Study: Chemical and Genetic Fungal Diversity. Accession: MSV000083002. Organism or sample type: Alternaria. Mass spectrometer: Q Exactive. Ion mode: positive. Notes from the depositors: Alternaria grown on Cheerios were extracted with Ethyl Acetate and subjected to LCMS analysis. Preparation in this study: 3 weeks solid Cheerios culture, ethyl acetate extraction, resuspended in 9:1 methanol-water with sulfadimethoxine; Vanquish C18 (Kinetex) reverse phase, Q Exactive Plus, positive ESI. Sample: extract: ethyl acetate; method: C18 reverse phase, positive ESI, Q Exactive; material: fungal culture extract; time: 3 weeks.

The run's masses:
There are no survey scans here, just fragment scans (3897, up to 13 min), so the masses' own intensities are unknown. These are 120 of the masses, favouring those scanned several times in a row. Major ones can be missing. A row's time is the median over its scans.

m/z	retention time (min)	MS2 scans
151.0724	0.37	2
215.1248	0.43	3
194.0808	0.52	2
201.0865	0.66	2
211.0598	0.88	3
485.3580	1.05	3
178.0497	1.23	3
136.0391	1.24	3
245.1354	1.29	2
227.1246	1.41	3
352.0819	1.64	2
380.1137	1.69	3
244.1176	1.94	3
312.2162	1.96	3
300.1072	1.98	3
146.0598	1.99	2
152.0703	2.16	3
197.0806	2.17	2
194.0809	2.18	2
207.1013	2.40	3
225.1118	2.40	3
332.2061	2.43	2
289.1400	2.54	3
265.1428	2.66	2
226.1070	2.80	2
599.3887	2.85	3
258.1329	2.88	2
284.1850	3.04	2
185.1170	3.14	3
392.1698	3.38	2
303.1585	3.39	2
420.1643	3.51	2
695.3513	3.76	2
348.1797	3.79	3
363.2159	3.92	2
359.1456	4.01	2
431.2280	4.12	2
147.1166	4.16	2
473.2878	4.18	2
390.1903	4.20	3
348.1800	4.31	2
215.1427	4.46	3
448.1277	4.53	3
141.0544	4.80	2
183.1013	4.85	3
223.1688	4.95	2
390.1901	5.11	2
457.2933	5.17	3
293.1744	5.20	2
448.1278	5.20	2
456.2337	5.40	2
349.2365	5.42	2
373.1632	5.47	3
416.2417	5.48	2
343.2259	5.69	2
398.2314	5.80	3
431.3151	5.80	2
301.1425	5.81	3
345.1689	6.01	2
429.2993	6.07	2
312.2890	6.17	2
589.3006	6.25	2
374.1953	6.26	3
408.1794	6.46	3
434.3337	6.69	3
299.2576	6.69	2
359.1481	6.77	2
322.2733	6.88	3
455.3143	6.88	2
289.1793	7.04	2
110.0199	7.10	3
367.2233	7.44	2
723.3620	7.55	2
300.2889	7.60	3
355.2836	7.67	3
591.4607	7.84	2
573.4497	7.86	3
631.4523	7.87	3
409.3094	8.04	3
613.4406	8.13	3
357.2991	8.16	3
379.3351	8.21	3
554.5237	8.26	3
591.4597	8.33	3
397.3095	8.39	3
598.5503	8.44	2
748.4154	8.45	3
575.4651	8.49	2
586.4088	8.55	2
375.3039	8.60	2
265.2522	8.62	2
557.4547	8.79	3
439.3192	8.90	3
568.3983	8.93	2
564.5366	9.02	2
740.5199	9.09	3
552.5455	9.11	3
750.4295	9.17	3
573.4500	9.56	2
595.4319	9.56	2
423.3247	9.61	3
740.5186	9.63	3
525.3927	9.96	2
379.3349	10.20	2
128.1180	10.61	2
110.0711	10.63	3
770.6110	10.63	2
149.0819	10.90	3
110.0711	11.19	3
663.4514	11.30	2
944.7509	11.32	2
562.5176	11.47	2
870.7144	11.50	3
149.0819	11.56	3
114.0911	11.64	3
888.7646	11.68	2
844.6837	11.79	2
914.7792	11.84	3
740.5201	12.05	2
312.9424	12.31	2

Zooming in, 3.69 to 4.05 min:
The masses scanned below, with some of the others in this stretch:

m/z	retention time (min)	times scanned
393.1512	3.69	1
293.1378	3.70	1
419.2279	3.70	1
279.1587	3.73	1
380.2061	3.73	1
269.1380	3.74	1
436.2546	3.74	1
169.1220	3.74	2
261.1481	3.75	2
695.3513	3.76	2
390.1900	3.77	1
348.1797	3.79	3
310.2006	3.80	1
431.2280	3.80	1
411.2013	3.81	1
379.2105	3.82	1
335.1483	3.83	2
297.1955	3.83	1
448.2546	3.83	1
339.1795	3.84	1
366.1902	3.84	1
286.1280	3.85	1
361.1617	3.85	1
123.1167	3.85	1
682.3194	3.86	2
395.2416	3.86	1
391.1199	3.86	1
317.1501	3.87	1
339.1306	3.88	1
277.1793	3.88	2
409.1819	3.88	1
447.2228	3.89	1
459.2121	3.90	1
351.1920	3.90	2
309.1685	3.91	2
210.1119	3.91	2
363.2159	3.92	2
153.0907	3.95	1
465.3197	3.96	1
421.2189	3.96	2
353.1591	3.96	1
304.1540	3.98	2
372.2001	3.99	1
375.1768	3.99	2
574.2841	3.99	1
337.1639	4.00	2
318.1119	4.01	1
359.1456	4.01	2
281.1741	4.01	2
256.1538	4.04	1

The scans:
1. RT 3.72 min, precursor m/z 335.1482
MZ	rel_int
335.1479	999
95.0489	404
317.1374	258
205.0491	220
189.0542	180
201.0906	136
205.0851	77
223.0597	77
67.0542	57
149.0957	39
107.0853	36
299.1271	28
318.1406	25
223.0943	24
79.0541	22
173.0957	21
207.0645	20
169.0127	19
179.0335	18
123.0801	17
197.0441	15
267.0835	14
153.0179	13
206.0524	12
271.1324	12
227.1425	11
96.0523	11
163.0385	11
Ion formula C18H23O6+; adduct and structure open. (p = 0.99).
Peak formulas, by exact mass: m/z 67.0542 C5H7+; m/z 79.0541 C6H7+; m/z 95.0489 C6H7O+; m/z 107.0853 C8H11+; m/z 123.0801 C8H11O+; m/z 149.0957 C10H13O+; m/z 169.0127 C7H5O5+; m/z 173.0957 C12H13O+; m/z 179.0335 C9H7O4+; m/z 189.0542 C11H9O3+; m/z 201.0906 C13H13O2+; m/z 205.0491 C11H9O4+; m/z 205.0851 C12H13O3+; m/z 207.0645 C11H11O4+; m/z 223.0597 C11H11O5+; m/z 299.1271 C18H19O4+; m/z 317.1374 C18H21O5+; m/z 335.1479 C18H23O6+ (precursor)

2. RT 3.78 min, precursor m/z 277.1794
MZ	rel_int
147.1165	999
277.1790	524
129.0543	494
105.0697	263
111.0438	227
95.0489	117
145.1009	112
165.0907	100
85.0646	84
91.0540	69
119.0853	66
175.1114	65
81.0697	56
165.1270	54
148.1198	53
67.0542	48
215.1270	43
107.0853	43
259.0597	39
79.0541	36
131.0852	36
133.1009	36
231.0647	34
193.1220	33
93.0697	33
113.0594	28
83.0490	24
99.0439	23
Ion formula C17H25O3+; adduct and structure open. (p = 0.99).
Peak formulas, by exact mass: m/z 67.0542 C5H7+; m/z 81.0697 C6H9+; m/z 85.0646 C5H9O+; m/z 91.0540 C7H7+; m/z 95.0489 C6H7O+; m/z 105.0697 C8H9+; m/z 107.0853 C8H11+; m/z 111.0438 C6H7O2+; m/z 119.0853 C9H11+; m/z 129.0543 C6H9O3+; m/z 145.1009 C11H13+; m/z 165.0907 C10H13O2+; m/z 165.1270 C11H17O+; m/z 175.1114 C12H15O+; m/z 277.1790 C17H25O3+ (precursor)

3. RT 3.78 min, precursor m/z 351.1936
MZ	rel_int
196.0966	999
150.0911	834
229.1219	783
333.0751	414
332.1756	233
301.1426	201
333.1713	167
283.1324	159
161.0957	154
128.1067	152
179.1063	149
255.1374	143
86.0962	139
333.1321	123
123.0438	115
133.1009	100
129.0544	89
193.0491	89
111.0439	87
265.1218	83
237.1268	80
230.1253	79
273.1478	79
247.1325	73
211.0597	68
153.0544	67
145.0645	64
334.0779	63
Losses from the precursor: C5H8 to 283.1324. By mass alone: 153.0544 C8H9O3+, 150.0911 C9H12NO+, 129.0544 C6H9O3+, 128.1067 C7H14NO+, 123.0438 C7H7O2+, 111.0439 C6H7O2+, 86.0962 C5H12N+.

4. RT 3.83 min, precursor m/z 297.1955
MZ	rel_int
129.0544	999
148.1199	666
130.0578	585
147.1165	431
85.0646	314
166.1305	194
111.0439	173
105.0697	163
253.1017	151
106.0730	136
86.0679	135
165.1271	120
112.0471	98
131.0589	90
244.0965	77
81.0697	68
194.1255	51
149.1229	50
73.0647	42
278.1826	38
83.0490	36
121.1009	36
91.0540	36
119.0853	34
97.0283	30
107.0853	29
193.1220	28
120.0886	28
By mass alone: 165.1271 C11H17O+, 105.0697 C8H9+, 85.0646 C5H9O+, 81.0697 C6H9+.

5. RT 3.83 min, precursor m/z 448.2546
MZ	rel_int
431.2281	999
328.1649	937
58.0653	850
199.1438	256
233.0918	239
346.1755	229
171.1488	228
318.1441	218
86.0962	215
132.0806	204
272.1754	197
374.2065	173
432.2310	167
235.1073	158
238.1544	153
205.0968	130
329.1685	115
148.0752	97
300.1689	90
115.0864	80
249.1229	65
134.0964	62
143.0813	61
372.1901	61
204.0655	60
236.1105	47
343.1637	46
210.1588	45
Ion C22H34N5O5+, likely [M+NH4]+ of C22H30N4O5; structure open. (p = 0.98).
Peak formulas, by exact mass: m/z 58.0653 C3H8N+; m/z 86.0962 C5H12N+; m/z 115.0864 C5H11N2O+; m/z 132.0806 C9H10N+; m/z 134.0964 C9H12N+; m/z 143.0813 C6H11N2O2+; m/z 148.0752 C9H10NO+; m/z 171.1488 C9H19N2O+; m/z 199.1438 C10H19N2O2+; m/z 204.0655 C11H10NO3+; m/z 205.0968 C11H13N2O2+; m/z 210.1588 C11H20N3O+; m/z 233.0918 C12H13N2O3+; m/z 235.1073 C12H15N2O3+; m/z 238.1544 C12H20N3O2+; m/z 249.1229 C13H17N2O3+; m/z 272.1754 C16H22N3O+; m/z 318.1441 C16H20N3O4+; m/z 328.1649 C18H22N3O3+; m/z 343.1637 C19H23N2O4+; m/z 346.1755 C18H24N3O4+; m/z 372.1901 C20H26N3O4+; m/z 374.2065 C20H28N3O4+; m/z 431.2281 C22H31N4O5+

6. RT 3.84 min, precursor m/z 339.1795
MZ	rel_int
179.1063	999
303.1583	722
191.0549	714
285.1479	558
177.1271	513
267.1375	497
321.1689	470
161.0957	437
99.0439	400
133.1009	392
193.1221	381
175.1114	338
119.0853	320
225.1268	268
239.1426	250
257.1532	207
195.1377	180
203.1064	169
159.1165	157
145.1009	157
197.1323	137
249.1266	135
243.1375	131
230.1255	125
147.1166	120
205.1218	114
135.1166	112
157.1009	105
Ion formula C18H27O6+; adduct and structure open. (p = 0.98).
Peak formulas, by exact mass: m/z 99.0439 C5H7O2+; m/z 119.0853 C9H11+; m/z 135.1166 C10H15+; m/z 145.1009 C11H13+; m/z 157.1009 C12H13+; m/z 159.1165 C12H15+; m/z 161.0957 C11H13O+; m/z 175.1114 C12H15O+; m/z 177.1271 C12H17O+; m/z 179.1063 C11H15O2+; m/z 191.0549 C7H11O6+; m/z 193.1221 C12H17O2+; m/z 195.1377 C12H19O2+; m/z 197.1323 C15H17+; m/z 203.1064 C13H15O2+; m/z 205.1218 C13H17O2+; m/z 225.1268 C16H17O+; m/z 239.1426 C17H19O+; m/z 243.1375 C16H19O2+; m/z 249.1266 C18H17O+; m/z 257.1532 C17H21O2+; m/z 267.1375 C18H19O2+; m/z 285.1479 C18H21O3+; m/z 303.1583 C18H23O4+; m/z 321.1689 C18H25O5+

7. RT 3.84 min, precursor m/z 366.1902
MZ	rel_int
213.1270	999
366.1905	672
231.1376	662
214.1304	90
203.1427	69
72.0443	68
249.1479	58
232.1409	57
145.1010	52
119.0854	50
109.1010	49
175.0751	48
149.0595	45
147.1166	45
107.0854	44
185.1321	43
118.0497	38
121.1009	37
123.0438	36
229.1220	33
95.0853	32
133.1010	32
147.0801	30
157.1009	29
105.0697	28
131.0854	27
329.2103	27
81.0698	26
Ion C19H28NO6+, likely [M+NH4]+ of C19H24O6; structure open. (p = 0.86).
Peak formulas, by exact mass: m/z 107.0854 C8H11+; m/z 109.1010 C8H13+; m/z 119.0854 C9H11+; m/z 145.1010 C11H13+; m/z 149.0595 C9H9O2+; m/z 175.0751 C11H11O2+; m/z 185.1321 C14H17+; m/z 203.1427 C14H19O+; m/z 213.1270 C15H17O+; m/z 231.1376 C15H19O2+; m/z 249.1479 C15H21O3+; m/z 366.1905 C19H28NO6+ (precursor)
Candidates for C19H24O6 [M+NH4]+, with the chance of each: Cc1coc2c1C(OC(=O)C(C)C(=O)O)C1(C)C(=CCCC1C)C2O (in silico): 0.11; none of these: 0.89

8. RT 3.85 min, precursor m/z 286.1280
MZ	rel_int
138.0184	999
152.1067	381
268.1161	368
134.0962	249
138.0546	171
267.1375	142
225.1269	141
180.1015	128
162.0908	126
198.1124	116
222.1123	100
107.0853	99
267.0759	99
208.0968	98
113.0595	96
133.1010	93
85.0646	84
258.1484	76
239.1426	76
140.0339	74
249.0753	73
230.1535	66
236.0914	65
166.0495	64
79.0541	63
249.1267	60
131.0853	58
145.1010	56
Ion C13H20NO6+, likely [M+H]+ of C13H19NO6; structure open. (p = 0.81).
Peak formulas, by exact mass: m/z 79.0541 C6H7+; m/z 85.0646 C5H9O+; m/z 107.0853 C8H11+; m/z 113.0595 C6H9O2+; m/z 131.0853 C10H11+; m/z 134.0962 C9H12N+; m/z 138.0184 C6H4NO3+; m/z 138.0546 C7H8NO2+; m/z 140.0339 C6H6NO3+; m/z 145.1010 C11H13+; m/z 152.1067 C9H14NO+; m/z 162.0908 C10H12NO+; m/z 166.0495 C8H8NO3+; m/z 180.1015 C10H14NO2+; m/z 198.1124 C10H16NO3+; m/z 208.0968 C11H14NO3+; m/z 222.1123 C12H16NO3+; m/z 236.0914 C12H14NO4+

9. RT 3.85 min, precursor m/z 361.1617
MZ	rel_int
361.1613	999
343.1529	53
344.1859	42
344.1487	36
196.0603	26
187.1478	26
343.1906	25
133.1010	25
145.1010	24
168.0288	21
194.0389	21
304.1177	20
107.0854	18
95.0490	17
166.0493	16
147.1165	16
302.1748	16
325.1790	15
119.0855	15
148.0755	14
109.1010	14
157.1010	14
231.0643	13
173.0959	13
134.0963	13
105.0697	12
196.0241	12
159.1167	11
Ion formula probably C18H26NaO6+.

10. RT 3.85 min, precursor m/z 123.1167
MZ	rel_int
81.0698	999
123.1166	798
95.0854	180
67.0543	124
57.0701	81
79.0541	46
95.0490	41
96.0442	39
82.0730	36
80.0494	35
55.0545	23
Ion formula C9H15+; adduct and structure open. (p = 1.00).
Peak formulas, by exact mass: m/z 57.0701 C4H9+; m/z 67.0543 C5H7+; m/z 79.0541 C6H7+; m/z 81.0698 C6H9+; m/z 95.0854 C7H11+; m/z 123.1166 C9H15+ (precursor)

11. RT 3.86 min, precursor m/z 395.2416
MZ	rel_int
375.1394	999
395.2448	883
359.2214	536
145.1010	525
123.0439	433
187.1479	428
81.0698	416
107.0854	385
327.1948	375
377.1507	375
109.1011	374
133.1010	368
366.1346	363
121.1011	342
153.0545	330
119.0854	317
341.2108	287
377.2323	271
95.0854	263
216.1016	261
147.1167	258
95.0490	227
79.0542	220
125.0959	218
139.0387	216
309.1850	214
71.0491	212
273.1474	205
Losses from the precursor: H2O to 377.2323, 2 H2O to 359.2214, 3 H2O to 341.2108. By mass alone: 153.0545 C8H9O3+, 145.1010 C11H13+, 139.0387 C7H7O3+, 125.0959 C8H13O+, 123.0439 C7H7O2+, 119.0854 C9H11+, 109.1011 C8H13+, 107.0854 C8H11+, 95.0854 C7H11+, 95.0490 C6H7O+, 81.0698 C6H9+, 79.0542 C6H7+, 71.0491 C4H7O+.

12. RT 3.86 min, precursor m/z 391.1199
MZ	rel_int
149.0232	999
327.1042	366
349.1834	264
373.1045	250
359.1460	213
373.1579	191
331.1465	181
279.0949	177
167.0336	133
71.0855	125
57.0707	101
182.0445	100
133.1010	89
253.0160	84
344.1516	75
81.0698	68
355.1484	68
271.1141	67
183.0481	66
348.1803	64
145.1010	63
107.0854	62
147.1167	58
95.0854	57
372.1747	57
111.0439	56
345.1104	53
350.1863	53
Ion formula probably C20H23O6S+. This ion alone may not settle the call. (p = 0.70).
Peak formulas, by exact mass: m/z 57.0707 C4H9+; m/z 71.0855 C5H11+; m/z 81.0698 C6H9+; m/z 95.0854 C7H11+; m/z 107.0854 C8H11+; m/z 111.0439 C6H7O2+; m/z 145.1010 C11H13+; m/z 149.0232 C8H5O3+; m/z 167.0336 C8H7O4+; m/z 183.0481 C9H11O2S+; m/z 253.0160 C11H9O5S+; m/z 271.1141 C17H19OS+; m/z 327.1042 C19H19O3S+

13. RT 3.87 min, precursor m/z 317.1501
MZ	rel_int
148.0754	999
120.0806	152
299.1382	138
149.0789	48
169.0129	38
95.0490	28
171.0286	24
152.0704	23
Ion formula probably C17H21N2O4+. (p = 0.81).
Peak formulas, by exact mass: m/z 120.0806 C8H10N+; m/z 148.0754 C9H10NO+; m/z 299.1382 C17H19N2O3+

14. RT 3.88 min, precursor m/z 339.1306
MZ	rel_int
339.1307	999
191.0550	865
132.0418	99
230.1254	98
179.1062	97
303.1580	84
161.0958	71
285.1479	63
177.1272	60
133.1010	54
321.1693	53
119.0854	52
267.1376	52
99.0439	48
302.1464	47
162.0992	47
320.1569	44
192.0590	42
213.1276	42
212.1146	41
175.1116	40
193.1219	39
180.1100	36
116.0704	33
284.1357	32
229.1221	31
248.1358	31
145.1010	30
Ion formula probably C17H20N2NaO4+. This ion alone may not settle the call. (p = 0.80).
Peak formulas, by exact mass: m/z 99.0439 C5H7O2+; m/z 119.0854 C9H11+; m/z 132.0418 C6H7NNaO+; m/z 161.0958 C11H13O+; m/z 175.1116 C12H15O+; m/z 177.1272 C12H17O+; m/z 179.1062 C11H15O2+; m/z 191.0550 C8H10NNaO3+•; m/z 193.1219 C12H17O2+; m/z 213.1276 C15H17O+; m/z 339.1307 C17H20N2NaO4+ (precursor)

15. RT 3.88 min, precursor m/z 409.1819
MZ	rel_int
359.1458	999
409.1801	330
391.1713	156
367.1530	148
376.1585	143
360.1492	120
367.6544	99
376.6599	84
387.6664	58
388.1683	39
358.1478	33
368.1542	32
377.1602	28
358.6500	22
Ion C19H30NaO8+, likely [M+Na]+ of C19H30O8; structure open. This scan alone may not settle the call. (p = 0.75).
Peak formulas, by exact mass: m/z 391.1713 C19H28NaO7+; m/z 409.1801 C19H30NaO8+ (precursor)

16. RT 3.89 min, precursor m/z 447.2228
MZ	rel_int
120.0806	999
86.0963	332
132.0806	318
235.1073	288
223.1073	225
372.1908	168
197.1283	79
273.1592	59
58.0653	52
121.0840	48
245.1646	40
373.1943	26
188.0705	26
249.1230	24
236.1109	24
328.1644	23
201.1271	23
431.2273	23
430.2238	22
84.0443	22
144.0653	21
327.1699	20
Ion C22H31N4O6+, likely [M+H]+ of C22H30N4O6; structure open. (p = 0.72). Likely class: Polypeptides.
Peak formulas, by exact mass: m/z 58.0653 C3H8N+; m/z 86.0963 C5H12N+; m/z 120.0806 C8H10N+; m/z 132.0806 C9H10N+; m/z 197.1283 C10H17N2O2+; m/z 223.1073 C11H15N2O3+; m/z 235.1073 C12H15N2O3+; m/z 273.1592 C16H21N2O2+; m/z 372.1908 C20H26N3O4+

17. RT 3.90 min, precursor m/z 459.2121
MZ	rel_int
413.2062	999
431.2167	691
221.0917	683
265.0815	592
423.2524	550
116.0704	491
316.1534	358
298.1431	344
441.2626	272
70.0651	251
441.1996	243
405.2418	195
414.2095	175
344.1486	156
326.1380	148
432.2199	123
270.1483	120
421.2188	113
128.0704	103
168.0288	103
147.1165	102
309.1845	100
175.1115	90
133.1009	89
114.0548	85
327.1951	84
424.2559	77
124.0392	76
Ion formula C24H31N2O7+; adduct and structure open. (p = 0.95). Likely class: Carboxylic acids and derivatives.
Peak formulas, by exact mass: m/z 70.0651 C4H8N+; m/z 114.0548 C5H8NO2+; m/z 116.0704 C5H10NO2+; m/z 124.0392 C6H6NO2+; m/z 128.0704 C6H10NO2+; m/z 168.0288 C7H6NO4+; m/z 175.1115 C12H15O+; m/z 221.0917 C11H13N2O3+; m/z 265.0815 C12H13N2O5+; m/z 270.1483 C17H20NO2+; m/z 298.1431 C18H20NO3+; m/z 309.1845 C21H25O2+; m/z 316.1534 C18H22NO4+; m/z 326.1380 C19H20NO4+; m/z 327.1951 C21H27O3+; m/z 344.1486 C19H22NO5+; m/z 413.2062 C23H29N2O5+; m/z 431.2167 C23H31N2O6+

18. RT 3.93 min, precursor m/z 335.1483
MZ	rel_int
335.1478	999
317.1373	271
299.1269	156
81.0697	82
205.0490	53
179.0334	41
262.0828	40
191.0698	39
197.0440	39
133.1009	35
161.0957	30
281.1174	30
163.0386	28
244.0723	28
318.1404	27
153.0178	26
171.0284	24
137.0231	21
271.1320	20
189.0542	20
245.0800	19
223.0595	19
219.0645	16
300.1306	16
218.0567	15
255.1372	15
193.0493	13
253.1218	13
Ion formula probably C18H23O6+. (p = 0.77).
Peak formulas, by exact mass: m/z 81.0697 C6H9+; m/z 137.0231 C7H5O3+; m/z 153.0178 C7H5O4+; m/z 161.0957 C11H13O+; m/z 163.0386 C9H7O3+; m/z 171.0284 C7H7O5+; m/z 179.0334 C9H7O4+; m/z 189.0542 C11H9O3+; m/z 191.0698 C11H11O3+; m/z 193.0493 C10H9O4+; m/z 197.0440 C9H9O5+; m/z 205.0490 C11H9O4+; m/z 219.0645 C12H11O4+; m/z 223.0595 C11H11O5+; m/z 244.0723 C14H12O4+•; m/z 245.0800 C14H13O4+; m/z 253.1218 C17H17O2+; m/z 255.1372 C17H19O2+; m/z 262.0828 C14H14O5+•; m/z 271.1320 C17H19O3+; m/z 281.1174 C18H17O3+; m/z 299.1269 C18H19O4+; m/z 317.1373 C18H21O5+; m/z 335.1478 C18H23O6+ (precursor)

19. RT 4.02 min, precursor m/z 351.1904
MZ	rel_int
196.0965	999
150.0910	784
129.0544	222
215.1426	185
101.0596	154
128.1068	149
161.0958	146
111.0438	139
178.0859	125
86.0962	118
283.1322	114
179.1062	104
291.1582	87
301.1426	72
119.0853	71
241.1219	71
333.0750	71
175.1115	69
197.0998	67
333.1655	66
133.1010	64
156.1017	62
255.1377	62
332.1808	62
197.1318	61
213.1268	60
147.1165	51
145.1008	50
Ion C18H27N2O5+, likely [M+H]+ of C18H26N2O5; structure open. (p = 0.99). Likely class: Carboxylic acids and derivatives.
Peak formulas, by exact mass: m/z 86.0962 C5H12N+; m/z 101.0596 C5H9O2+; m/z 111.0438 C6H7O2+; m/z 119.0853 C9H11+; m/z 128.1068 C7H14NO+; m/z 129.0544 C6H9O3+; m/z 145.1008 C11H13+; m/z 150.0910 C9H12NO+; m/z 156.1017 C8H14NO2+; m/z 161.0958 C11H13O+; m/z 175.1115 C12H15O+; m/z 178.0859 C10H12NO2+; m/z 179.1062 C11H15O2+; m/z 196.0965 C10H14NO3+; m/z 197.1318 C15H17+; m/z 213.1268 C15H17O+; m/z 215.1426 C15H19O+; m/z 241.1219 C16H17O2+; m/z 255.1377 C17H19O2+; m/z 291.1582 C17H23O4+

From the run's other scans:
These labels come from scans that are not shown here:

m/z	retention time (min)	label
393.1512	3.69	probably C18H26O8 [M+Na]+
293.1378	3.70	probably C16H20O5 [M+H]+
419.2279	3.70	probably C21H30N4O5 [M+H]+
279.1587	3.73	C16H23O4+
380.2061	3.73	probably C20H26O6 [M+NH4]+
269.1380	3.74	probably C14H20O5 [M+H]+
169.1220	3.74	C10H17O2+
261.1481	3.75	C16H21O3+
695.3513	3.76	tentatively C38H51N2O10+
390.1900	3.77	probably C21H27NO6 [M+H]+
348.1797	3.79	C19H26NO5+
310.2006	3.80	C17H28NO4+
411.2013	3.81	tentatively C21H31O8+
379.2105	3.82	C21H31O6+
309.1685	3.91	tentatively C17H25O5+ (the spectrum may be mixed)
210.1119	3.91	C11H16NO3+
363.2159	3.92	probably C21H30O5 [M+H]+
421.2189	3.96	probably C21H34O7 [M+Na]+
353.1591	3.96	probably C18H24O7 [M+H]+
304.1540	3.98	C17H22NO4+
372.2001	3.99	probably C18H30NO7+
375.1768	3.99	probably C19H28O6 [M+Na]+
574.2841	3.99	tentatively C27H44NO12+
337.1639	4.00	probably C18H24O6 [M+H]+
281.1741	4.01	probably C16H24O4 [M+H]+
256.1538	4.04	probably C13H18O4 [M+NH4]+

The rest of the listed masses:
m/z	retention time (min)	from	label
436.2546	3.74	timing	probably [M+NH4]+ of the molecule that gives 419.2279 (C21H30N4O5)
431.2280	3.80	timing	probably [M+H]+ of the molecule that gives 448.2546 (C22H30N4O5)
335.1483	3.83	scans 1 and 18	C18H23O6+
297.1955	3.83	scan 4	no label
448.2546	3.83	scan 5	probably C22H30N4O5 [M+NH4]+
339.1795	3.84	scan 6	C18H27O6+
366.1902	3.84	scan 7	probably C19H24O6 [M+NH4]+
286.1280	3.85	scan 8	probably C13H19NO6 [M+H]+
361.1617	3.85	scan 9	tentatively C18H26NaO6+
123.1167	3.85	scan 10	C9H15+
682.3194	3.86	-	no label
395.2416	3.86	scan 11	no label
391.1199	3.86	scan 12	tentatively C20H23O6S+
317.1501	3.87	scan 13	tentatively C17H21N2O4+
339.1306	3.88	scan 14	tentatively C17H20N2NaO4+
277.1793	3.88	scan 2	C17H25O3+
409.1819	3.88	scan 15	probably C19H30O8 [M+Na]+
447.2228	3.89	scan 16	probably C22H30N4O6 [M+H]+
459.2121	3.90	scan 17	C24H31N2O7+
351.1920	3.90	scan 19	probably C18H26N2O5 [M+H]+
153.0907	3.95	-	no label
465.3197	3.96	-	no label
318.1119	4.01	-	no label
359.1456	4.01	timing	probably [M+Na]+ of the molecule that gives 337.1639 (C18H24O6)

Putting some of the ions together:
- At 3.70 min, 2 masses probably come from one molecule, C21H30N4O5: 419.2279 [M+H]+ and 436.2546 [M+NH4]+.
- At 3.83 min, 2 masses probably come from one molecule, C22H30N4O5: 448.2546 [M+NH4]+ and 431.2280 [M+H]+.
- At 4.00 min, 2 masses probably come from one molecule, C18H24O6: 337.1639 [M+H]+ and 359.1456 [M+Na]+.